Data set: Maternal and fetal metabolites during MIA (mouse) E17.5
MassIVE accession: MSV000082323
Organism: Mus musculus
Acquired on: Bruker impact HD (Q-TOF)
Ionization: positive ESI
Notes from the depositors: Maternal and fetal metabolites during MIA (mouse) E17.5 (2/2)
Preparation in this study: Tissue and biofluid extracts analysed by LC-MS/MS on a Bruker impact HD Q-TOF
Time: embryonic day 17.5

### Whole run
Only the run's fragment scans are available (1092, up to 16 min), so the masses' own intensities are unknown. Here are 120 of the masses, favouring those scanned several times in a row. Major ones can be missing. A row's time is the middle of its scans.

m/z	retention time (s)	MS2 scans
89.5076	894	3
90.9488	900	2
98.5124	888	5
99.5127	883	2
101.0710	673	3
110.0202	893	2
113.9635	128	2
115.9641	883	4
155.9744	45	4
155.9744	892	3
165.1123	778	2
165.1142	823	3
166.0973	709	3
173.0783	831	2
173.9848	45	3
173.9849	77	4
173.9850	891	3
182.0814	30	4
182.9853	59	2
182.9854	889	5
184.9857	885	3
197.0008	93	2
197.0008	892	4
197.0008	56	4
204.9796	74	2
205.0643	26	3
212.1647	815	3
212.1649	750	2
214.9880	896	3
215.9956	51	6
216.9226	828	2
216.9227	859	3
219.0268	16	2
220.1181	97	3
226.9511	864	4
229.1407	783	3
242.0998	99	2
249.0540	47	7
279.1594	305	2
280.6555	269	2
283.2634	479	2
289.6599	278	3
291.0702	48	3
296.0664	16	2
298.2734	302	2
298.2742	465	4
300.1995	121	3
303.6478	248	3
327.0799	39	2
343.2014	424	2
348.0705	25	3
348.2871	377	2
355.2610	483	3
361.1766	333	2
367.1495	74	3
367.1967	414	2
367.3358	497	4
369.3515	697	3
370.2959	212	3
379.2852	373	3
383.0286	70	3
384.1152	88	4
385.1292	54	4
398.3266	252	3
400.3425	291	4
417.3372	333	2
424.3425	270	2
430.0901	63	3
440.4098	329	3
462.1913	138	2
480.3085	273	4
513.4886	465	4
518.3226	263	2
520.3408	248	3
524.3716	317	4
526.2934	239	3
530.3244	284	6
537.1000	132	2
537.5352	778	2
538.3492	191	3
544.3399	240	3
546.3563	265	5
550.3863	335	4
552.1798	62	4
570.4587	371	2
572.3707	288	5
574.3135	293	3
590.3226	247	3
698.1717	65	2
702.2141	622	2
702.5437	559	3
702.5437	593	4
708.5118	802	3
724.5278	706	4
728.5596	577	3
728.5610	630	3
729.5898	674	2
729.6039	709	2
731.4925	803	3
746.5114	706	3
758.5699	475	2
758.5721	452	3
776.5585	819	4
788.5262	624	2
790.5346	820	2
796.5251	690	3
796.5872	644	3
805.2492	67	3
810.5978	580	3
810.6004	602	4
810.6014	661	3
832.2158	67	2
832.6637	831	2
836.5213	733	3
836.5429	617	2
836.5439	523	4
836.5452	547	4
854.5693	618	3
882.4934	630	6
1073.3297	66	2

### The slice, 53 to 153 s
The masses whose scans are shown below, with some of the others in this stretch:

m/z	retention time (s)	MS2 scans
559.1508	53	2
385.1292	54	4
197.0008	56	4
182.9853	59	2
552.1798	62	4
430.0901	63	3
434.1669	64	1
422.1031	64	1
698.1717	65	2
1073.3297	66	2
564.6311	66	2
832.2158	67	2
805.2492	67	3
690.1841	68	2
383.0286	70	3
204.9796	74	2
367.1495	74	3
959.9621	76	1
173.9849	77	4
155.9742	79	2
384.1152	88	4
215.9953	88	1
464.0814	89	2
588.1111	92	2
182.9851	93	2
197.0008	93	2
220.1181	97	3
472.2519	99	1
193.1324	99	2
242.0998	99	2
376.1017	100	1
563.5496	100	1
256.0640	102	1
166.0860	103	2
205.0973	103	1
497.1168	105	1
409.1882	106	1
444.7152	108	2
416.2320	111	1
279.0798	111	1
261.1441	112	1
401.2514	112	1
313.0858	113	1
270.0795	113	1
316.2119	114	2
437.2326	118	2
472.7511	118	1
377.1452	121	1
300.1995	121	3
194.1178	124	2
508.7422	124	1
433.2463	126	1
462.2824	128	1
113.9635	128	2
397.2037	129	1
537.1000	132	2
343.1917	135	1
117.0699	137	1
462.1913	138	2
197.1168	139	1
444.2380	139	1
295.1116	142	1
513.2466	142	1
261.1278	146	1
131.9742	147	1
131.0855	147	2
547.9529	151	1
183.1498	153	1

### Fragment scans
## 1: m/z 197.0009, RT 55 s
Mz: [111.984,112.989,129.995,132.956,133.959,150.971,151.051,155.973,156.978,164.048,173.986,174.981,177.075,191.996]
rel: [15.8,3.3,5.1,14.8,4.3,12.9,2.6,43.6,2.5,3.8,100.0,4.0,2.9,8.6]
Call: Reads as inorganic or metal-containing ion.

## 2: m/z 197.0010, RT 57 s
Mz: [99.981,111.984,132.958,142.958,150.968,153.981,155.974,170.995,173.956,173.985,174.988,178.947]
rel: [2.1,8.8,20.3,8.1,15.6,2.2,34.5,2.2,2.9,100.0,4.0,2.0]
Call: Reads as inorganic or metal-containing ion.

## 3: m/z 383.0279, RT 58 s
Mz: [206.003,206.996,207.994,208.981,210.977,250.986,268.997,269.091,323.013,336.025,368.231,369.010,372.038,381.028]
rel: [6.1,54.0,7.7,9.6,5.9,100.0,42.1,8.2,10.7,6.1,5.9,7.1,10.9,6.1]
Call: Mass differences fit C5H8O4 to 250.986, C6H8O6 to 206.996.

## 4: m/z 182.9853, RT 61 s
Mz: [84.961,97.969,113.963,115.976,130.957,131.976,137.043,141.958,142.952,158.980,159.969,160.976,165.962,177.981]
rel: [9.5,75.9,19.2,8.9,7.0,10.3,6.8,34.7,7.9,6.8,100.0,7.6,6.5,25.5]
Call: Reads as inorganic or metal-containing ion.

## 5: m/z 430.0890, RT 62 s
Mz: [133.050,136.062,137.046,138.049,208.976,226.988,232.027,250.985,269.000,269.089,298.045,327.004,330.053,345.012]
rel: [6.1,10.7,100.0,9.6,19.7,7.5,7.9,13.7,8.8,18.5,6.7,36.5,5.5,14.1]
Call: Candidate ion formulas, none certain: C11H22N5O9P2+, score 0.09. Low-mass fragments fit 136.062 C5H6N5+.

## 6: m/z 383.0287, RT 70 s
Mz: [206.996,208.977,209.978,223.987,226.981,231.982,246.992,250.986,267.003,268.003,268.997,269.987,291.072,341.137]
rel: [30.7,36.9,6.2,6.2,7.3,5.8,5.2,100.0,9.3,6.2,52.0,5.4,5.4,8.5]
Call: Mass differences fit C5H8O4 to 250.986, C6H8O6 to 206.996.

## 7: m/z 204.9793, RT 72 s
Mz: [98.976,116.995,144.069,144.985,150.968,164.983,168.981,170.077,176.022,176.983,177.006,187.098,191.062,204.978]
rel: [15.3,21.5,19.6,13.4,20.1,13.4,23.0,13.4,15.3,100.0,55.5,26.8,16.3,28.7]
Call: Mass differences fit CO to 176.983.

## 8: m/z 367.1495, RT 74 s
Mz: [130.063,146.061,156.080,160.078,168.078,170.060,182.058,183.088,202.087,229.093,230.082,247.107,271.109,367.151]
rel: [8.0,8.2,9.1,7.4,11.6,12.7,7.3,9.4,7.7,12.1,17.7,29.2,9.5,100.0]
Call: Assigned ions: 247.107 C13H15N2O3+, 230.082 C13H12NO3+, 170.060 C11H8NO+. Ion formula probably C17H23N2O7+.

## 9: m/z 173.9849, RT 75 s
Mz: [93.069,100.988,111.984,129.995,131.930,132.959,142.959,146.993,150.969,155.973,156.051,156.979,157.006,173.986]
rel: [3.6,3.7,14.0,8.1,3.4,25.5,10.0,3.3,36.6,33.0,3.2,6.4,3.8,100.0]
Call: Reads as inorganic or metal-containing ion.

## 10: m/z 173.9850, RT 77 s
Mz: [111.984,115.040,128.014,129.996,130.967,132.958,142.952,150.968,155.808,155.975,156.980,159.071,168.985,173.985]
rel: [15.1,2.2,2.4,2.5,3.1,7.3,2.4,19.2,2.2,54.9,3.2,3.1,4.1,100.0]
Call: Reads as inorganic or metal-containing ion.

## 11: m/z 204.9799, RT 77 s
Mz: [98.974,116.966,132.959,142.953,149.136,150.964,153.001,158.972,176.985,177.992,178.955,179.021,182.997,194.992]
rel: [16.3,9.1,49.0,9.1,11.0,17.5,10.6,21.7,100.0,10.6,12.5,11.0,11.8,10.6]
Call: Ion formula probably C6H5O6S+.

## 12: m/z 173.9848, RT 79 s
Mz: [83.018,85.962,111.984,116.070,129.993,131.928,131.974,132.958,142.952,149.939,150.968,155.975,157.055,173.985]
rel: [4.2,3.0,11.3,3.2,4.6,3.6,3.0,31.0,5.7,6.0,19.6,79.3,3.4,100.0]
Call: Reads as inorganic or metal-containing ion.

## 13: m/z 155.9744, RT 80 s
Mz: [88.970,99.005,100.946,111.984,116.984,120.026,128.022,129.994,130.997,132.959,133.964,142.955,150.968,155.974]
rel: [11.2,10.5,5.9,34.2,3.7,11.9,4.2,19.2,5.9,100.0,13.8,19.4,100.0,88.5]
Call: Reads as inorganic or metal-containing ion.

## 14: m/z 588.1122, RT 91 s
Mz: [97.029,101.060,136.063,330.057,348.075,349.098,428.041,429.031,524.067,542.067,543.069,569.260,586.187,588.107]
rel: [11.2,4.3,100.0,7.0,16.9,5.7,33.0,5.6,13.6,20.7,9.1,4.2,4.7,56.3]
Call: [M+H]+ of C17H27N5O14P2; a weak lead is CCOC1OC(COP(=O)(O)OP(=O)(O)OCC2OC(n3cnc4c(N)ncnc43)C(O)C2O)C(O)C1O or something close to it.
Possible structures for C17H27N5O14P2 [M+H]+ (probability): 49% CCOC1OC(COP(=O)(O)OP(=O)(O)OCC2OC(n3cnc4c(N)ncnc43)C(O)C2O)C(O)C1O; 51% none of these

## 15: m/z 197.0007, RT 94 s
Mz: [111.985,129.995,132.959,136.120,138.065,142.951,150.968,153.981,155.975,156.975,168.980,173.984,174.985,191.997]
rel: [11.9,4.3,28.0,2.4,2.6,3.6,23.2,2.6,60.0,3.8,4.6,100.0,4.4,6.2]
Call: Reads as inorganic or metal-containing ion.

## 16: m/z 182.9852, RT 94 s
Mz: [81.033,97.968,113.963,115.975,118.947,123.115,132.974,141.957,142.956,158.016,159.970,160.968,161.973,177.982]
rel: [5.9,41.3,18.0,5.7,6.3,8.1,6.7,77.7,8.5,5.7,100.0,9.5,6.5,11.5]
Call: Reads as inorganic or metal-containing ion.

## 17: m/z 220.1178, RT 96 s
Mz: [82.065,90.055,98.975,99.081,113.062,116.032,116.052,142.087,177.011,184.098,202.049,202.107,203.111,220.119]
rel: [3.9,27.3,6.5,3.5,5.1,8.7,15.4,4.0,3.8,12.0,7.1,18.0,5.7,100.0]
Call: Mass differences fit H2O to 202.107. Low-mass fragments fit 90.055 C3H8NO2+, 82.065 C5H8N+.

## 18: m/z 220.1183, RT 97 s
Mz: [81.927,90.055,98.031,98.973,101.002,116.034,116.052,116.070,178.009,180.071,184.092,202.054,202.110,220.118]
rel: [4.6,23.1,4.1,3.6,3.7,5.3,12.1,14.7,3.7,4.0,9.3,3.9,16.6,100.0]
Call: [M+H]+ of C9H17NO5; best candidate, uncertain: pantothenic acid, CC(C)(CO)C(O)C(=O)NCCC(=O)O.

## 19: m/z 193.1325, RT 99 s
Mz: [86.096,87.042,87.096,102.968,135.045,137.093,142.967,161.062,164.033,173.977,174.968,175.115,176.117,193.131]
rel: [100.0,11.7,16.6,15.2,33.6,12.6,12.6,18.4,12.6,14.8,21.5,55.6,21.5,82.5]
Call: Low-mass fragments fit 86.096 C5H12N+. Possible markers: 86.096 (leucine or isoleucine immonium).

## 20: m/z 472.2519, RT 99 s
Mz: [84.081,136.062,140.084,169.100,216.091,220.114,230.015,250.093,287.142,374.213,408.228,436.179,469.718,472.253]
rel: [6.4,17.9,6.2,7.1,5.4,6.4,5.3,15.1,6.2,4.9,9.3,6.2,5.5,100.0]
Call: Low-mass fragments fit 136.062 C5H6N5+, 84.081 C5H10N+. Possible markers: 136.062 (protonated adenine), 84.081 (lysine or pipecolate immonium).

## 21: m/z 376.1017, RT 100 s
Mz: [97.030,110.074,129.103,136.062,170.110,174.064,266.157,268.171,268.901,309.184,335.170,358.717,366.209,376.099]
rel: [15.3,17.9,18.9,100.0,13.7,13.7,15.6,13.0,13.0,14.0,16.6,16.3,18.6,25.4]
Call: Ion formula probably C12H19N5O7P+.

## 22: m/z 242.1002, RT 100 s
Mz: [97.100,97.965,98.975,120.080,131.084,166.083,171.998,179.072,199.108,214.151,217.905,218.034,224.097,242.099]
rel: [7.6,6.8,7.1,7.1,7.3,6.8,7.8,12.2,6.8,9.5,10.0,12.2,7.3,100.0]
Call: Comes out with scan 18, and the two masses fit one molecule, C9H17NO5, as [M+H]+ there and [M+Na]+ here. That would make the ion C9H17NNaO5+.

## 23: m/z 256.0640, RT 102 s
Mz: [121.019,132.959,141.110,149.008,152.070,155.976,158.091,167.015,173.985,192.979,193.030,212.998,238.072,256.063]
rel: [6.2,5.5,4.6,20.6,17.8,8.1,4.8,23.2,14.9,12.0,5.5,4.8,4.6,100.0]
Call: Ion formula probably C11H14NO4S+.

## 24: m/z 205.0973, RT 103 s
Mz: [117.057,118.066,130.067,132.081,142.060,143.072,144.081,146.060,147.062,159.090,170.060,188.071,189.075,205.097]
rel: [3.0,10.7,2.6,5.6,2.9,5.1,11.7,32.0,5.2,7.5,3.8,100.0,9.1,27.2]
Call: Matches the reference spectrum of Tryptophan. Formula C11H12N2O2, ion [M+H]+, structure NC(Cc1c[nH]c2ccccc12)C(=O)O. The isomer O=C(O)CNCc1c[nH]c2ccccc12 fits about as well.

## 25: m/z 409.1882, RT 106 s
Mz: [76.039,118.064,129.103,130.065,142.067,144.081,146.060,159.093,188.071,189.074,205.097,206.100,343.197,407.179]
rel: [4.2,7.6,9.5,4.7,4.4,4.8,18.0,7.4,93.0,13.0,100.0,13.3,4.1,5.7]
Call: Appears at about the same time as scan 24, and together they fit one molecule, C11H12N2O2, as [M+H]+ there and [2M+H]+ here. That would make the ion C22H25N4O4+.

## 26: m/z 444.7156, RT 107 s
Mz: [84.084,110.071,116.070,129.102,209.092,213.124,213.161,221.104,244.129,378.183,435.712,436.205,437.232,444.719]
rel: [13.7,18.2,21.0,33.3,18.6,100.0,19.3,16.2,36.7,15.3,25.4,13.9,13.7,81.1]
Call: Low-mass fragments fit 129.102 C6H13N2O+, 116.070 C5H10NO2+, 110.071 C5H8N3+. Possible markers: 110.071 (histidine immonium).

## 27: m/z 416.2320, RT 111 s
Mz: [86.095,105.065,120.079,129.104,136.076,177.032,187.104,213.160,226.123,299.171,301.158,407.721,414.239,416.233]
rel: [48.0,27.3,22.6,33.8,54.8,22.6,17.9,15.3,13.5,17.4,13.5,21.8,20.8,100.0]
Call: Low-mass fragments fit 136.076 C8H10NO+, 105.065 C3H9N2O2+. Possible markers: 136.076 (tyrosine immonium).

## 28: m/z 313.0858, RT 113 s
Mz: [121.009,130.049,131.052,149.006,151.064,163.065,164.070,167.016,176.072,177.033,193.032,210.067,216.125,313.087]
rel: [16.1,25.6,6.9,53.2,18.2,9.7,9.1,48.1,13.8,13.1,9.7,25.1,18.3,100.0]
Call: Unassigned.

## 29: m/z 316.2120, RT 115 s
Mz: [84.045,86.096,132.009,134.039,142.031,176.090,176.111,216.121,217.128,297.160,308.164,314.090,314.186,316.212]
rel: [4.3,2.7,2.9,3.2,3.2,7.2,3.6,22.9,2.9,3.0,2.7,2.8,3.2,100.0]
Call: Composition C16H30NO5+; not identified further. A better scan would help confirm this.

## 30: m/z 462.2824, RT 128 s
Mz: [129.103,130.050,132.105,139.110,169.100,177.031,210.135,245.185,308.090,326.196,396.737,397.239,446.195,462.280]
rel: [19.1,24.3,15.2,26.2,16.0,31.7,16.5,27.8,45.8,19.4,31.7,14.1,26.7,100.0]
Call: Low-mass fragments fit 130.050 C5H8NO3+.

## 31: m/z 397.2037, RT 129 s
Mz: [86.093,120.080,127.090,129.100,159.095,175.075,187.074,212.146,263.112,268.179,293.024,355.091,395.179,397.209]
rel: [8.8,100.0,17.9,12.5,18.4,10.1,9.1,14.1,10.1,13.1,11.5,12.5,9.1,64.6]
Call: Low-mass fragments fit 120.080 C8H10N+. Possible markers: 120.080 (phenylalanine immonium).

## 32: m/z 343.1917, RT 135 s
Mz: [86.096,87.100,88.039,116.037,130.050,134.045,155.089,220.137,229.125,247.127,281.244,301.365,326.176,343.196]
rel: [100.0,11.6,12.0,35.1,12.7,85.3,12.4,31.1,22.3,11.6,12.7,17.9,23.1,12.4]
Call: Low-mass fragments fit 88.039 C3H6NO2+, 86.096 C5H12N+. Possible markers: 86.096 (leucine or isoleucine immonium).

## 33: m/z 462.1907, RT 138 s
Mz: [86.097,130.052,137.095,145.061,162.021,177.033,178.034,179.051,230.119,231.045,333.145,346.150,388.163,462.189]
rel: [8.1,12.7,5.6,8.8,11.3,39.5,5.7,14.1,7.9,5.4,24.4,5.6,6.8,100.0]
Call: Assigned ions: 346.150 C15H24NO8+, 333.145 C17H21N2O5+, 145.061 C5H9N2O3+, 137.095 C9H13O+. Likely formula C19H31N3O8S ([M+H]+, ion C19H32N3O8S+).
Possible structures for C19H31N3O8S [M+H]+ (probability): 8% CCCCCC(=O)C(CC=O)SCC(NC(=O)CCC(N)C(=O)O)C(=O)NCC(=O)O (in silico); 3% CCCCCC1OC(=O)CC1SCC(NC(=O)CCC(N)C(=O)O)C(=O)NCC(=O)O (in silico); 89% none of these

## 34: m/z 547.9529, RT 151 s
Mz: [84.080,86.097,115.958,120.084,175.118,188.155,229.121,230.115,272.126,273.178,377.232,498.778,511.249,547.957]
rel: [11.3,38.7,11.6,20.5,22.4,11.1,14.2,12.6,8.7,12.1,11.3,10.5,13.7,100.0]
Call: Low-mass fragments fit 86.097 C5H12N+. Possible markers: 86.097 (leucine or isoleucine immonium).

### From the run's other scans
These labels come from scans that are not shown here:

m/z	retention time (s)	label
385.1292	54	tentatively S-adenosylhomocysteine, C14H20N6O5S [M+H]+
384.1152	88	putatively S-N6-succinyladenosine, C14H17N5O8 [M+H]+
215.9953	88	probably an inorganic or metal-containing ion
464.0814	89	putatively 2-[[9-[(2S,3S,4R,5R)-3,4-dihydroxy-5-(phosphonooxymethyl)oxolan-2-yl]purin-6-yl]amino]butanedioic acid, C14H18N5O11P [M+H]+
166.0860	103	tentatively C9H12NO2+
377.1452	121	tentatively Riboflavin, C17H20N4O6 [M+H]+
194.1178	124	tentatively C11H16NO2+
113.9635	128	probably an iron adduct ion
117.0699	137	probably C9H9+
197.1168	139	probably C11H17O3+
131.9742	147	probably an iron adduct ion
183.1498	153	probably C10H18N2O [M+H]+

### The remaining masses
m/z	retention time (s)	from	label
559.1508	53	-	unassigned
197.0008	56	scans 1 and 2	probably an inorganic or metal-containing ion
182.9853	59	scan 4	probably an inorganic or metal-containing ion
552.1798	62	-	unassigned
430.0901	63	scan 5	unassigned
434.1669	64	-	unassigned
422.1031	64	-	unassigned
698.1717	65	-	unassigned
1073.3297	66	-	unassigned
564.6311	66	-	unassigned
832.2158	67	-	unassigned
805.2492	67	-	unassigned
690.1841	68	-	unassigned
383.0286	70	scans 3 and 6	unassigned
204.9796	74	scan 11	tentatively C6H5O6S+
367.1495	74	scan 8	tentatively C17H23N2O7+
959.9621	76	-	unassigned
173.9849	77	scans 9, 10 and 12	probably an inorganic or metal-containing ion
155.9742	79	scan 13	probably an inorganic or metal-containing ion
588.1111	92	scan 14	tentatively CCOC1OC(COP(=O)(O)OP(=O)(O)OCC2OC(n3cnc4c(N)ncnc43)C(O)C2O)C(O)C1O or an isomer, C17H27N5O14P2 [M+H]+
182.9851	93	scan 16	probably an inorganic or metal-containing ion
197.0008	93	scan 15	probably an inorganic or metal-containing ion
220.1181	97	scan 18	tentatively pantothenic acid, C9H17NO5 [M+H]+
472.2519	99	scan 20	unassigned
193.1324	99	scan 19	unassigned
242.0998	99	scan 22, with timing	probably [M+Na]+ of the molecule that gives 220.1181 (tentatively pantothenic acid)
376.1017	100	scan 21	tentatively C12H19N5O7P+
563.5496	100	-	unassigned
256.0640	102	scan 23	tentatively C11H14NO4S+
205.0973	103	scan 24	putatively Tryptophan or an isomer, C11H12N2O2 [M+H]+
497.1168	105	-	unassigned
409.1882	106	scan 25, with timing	probably [2M+H]+ of the molecule that gives 205.0973 (putatively Tryptophan or an isomer)
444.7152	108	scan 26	unassigned
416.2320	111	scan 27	unassigned
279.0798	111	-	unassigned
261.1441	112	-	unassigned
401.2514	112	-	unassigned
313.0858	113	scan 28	unassigned
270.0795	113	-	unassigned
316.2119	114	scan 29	probably C16H30NO5+
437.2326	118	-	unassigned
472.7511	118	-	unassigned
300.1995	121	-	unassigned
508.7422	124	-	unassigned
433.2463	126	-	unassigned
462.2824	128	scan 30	unassigned
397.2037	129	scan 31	unassigned
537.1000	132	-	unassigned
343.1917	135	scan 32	unassigned
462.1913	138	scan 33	probably C19H31N3O8S [M+H]+
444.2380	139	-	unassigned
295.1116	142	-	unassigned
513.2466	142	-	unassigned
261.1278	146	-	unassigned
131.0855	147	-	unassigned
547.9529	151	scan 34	unassigned

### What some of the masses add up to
- At 97 s, 2 masses probably come from one molecule, tentatively pantothenic acid (C9H17NO5): 220.1181 [M+H]+ and 242.0998 [M+Na]+.
- At 103 s, 2 masses probably come from one molecule, putatively Tryptophan or an isomer (C11H12N2O2): 205.0973 [M+H]+ and 409.1882 [2M+H]+.